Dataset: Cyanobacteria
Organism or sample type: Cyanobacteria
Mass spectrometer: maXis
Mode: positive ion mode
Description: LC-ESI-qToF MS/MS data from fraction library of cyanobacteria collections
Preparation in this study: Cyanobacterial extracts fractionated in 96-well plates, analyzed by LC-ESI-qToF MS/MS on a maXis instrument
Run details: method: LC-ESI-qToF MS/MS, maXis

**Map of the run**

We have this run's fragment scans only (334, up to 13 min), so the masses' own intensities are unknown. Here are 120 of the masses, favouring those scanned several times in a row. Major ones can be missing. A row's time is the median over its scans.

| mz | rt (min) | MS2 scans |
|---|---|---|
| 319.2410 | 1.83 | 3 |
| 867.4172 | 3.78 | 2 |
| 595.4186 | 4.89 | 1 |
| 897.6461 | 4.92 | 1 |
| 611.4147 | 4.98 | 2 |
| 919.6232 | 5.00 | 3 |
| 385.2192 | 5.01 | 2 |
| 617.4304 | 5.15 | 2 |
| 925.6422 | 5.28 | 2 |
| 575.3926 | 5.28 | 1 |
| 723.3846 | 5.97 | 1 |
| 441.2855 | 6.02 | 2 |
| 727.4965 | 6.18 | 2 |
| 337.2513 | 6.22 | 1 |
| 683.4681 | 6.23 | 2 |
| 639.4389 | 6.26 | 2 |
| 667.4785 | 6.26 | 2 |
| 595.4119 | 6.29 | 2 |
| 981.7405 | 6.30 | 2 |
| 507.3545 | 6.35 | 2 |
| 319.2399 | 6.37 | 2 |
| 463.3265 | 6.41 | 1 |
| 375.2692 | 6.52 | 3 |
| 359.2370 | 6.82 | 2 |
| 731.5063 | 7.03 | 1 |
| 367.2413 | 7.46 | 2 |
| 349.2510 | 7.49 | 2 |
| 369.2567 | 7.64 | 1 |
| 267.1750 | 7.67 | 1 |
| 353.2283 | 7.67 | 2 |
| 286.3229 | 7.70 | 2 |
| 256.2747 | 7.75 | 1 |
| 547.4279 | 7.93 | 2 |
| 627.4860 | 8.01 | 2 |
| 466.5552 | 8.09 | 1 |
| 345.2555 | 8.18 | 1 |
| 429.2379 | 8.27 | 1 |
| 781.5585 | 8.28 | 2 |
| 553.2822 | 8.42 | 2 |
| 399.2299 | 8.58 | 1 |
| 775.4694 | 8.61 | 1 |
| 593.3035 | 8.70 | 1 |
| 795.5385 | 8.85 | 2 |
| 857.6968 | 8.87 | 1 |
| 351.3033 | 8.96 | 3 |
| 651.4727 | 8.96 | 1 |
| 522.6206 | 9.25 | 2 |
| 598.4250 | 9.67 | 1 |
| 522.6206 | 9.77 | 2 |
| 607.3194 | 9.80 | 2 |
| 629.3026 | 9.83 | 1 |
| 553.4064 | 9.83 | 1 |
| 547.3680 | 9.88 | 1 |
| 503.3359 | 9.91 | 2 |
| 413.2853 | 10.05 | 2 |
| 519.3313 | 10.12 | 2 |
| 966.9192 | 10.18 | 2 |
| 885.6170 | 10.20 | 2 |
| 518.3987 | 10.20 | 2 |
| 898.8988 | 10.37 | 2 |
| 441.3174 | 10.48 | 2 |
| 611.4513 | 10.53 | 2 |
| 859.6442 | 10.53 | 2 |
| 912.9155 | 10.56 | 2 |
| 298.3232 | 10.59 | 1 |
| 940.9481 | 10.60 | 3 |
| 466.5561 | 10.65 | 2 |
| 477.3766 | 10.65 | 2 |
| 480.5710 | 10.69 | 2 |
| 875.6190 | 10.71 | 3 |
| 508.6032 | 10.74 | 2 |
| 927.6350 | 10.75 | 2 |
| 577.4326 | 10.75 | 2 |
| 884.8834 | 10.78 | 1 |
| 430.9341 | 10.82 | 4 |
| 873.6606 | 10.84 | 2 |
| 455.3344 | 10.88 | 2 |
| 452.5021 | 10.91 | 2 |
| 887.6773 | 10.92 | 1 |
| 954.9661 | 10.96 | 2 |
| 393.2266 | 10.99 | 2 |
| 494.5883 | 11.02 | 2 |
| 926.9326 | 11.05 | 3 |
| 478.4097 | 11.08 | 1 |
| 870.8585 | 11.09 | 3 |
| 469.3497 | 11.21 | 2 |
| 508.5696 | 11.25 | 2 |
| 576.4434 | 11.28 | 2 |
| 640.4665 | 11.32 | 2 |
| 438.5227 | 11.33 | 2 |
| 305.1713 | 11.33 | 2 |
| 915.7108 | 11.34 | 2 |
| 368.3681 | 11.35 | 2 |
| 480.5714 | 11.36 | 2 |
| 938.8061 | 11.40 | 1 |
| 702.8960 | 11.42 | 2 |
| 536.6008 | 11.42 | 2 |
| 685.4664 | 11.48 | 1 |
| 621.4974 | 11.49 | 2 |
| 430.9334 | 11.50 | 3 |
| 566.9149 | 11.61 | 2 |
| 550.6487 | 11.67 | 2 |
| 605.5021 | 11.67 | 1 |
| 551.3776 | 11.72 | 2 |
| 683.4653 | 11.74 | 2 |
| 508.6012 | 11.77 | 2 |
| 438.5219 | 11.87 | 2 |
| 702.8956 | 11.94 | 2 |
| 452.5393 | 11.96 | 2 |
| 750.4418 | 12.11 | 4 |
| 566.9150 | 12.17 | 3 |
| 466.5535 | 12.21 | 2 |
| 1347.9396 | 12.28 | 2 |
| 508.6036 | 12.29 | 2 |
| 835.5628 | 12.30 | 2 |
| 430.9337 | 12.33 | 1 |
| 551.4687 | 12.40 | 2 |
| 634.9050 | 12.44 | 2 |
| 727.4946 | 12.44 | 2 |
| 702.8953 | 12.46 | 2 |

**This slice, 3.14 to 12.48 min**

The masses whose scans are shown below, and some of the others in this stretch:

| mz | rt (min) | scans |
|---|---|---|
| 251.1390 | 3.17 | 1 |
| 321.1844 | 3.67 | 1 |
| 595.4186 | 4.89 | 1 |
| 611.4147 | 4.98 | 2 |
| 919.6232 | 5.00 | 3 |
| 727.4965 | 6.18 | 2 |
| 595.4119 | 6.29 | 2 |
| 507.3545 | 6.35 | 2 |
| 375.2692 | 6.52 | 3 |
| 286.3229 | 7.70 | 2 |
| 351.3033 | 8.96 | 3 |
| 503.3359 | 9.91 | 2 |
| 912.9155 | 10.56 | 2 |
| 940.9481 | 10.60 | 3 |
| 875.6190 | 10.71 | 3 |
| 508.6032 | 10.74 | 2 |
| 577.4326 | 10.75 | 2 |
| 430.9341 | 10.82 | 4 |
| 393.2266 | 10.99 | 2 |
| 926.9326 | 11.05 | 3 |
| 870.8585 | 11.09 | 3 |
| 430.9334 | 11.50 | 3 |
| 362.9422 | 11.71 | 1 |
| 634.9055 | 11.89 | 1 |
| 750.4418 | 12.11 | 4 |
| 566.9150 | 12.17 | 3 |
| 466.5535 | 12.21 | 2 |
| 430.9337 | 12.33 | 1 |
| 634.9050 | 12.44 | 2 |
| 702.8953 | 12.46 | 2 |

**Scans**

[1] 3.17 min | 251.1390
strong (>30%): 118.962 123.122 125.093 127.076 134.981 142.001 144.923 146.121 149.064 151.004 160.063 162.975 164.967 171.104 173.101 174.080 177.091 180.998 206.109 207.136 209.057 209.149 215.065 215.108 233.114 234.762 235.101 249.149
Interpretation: Tentative composition C13H19N2O3+.

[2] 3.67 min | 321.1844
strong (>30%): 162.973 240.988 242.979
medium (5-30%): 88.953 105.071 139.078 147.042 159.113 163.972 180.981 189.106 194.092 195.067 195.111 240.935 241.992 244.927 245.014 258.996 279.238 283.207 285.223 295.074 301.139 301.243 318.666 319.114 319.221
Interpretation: Tentative composition C20H26NaO2+. Another ion of the same compound would help confirm this. Some main peaks are unassigned, so the spectrum may be mixed.

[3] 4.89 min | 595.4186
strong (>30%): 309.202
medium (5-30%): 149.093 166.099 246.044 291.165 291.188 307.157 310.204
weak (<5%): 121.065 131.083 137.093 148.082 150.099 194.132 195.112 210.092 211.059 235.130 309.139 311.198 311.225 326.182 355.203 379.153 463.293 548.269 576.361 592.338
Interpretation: Tentative composition C32H60NaO8+. This scan alone may not settle the call. (p = 0.74).
Annotated peaks: 149.093 C8H14NaO+; 307.157 C17H23O5+; 309.202 C16H30NaO4+

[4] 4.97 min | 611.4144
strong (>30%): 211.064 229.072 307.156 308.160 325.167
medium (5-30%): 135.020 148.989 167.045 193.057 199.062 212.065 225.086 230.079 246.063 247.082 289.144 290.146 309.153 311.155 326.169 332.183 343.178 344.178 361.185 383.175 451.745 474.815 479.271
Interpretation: Tentative composition C33H56N4NaO5+. Another ion of the same compound would help confirm this. (p = 0.61).
Annotated peaks: 290.146 C13H21N3NaO3+; 479.271 C28H40NaO5+

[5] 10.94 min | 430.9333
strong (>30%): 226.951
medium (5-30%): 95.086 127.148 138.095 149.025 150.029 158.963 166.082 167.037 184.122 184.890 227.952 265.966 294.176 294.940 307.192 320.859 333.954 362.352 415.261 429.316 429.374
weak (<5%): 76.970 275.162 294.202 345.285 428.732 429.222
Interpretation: Likely inorganic or metal-containing ion. This scan alone may not settle the call. (p = 0.74)

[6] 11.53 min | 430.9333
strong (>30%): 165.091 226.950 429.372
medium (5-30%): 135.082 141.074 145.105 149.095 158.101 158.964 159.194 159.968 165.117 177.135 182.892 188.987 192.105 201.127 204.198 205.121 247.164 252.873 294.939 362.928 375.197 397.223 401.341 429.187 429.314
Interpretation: Likely inorganic or metal-containing ion. This scan alone may not settle the call. (p = 0.78)

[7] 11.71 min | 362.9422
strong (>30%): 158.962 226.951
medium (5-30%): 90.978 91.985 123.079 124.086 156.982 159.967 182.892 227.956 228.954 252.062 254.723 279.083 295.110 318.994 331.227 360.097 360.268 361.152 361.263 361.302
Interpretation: Likely inorganic or metal-containing ion. (p = 0.80)

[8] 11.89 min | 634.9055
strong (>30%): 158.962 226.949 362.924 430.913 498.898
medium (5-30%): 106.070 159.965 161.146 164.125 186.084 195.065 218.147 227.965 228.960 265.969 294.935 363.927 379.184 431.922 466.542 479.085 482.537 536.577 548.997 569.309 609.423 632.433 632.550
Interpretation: Likely inorganic or metal-containing ion. (p = 0.80)

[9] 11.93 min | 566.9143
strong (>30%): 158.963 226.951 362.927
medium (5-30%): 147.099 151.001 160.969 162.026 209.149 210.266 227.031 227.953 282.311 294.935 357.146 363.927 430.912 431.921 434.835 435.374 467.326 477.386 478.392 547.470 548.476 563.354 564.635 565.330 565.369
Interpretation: Likely inorganic or metal-containing ion. This scan alone may not settle the call. (p = 0.62)

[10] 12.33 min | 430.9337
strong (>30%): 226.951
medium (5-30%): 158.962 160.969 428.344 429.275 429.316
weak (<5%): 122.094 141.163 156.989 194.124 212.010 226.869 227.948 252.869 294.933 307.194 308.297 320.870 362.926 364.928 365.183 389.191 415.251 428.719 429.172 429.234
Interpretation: Likely inorganic or metal-containing ion. (p = 0.80)

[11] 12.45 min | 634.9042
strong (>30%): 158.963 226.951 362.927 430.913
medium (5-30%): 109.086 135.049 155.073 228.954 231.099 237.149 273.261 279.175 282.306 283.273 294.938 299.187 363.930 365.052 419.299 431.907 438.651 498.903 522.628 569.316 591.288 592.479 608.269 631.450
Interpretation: Likely inorganic or metal-containing ion. (p = 0.80)

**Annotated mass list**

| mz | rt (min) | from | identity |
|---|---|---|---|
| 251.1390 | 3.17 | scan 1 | tentatively C13H19N2O3+ |
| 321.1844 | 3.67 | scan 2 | tentatively C20H26NaO2+ (the spectrum may be mixed) |
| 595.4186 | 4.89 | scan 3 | tentatively C32H60NaO8+ |
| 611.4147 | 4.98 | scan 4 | tentatively C33H56N4NaO5+ |
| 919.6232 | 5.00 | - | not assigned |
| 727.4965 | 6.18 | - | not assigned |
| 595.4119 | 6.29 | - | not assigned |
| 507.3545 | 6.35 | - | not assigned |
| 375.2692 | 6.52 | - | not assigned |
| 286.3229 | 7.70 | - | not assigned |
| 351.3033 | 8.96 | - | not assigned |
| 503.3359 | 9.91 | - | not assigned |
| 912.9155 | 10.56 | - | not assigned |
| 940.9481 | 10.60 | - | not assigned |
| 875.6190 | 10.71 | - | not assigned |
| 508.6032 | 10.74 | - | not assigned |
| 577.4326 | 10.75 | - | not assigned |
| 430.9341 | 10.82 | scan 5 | probably an inorganic or metal-containing ion |
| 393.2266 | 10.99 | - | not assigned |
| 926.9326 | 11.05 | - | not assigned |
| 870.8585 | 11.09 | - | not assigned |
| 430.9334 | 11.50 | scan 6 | probably an inorganic or metal-containing ion |
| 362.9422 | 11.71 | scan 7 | probably an inorganic or metal-containing ion |
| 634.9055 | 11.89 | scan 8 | probably an inorganic or metal-containing ion |
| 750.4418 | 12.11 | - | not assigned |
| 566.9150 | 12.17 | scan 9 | probably an inorganic or metal-containing ion |
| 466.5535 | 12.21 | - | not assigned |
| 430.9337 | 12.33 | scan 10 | probably an inorganic or metal-containing ion |
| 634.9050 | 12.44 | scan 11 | probably an inorganic or metal-containing ion |
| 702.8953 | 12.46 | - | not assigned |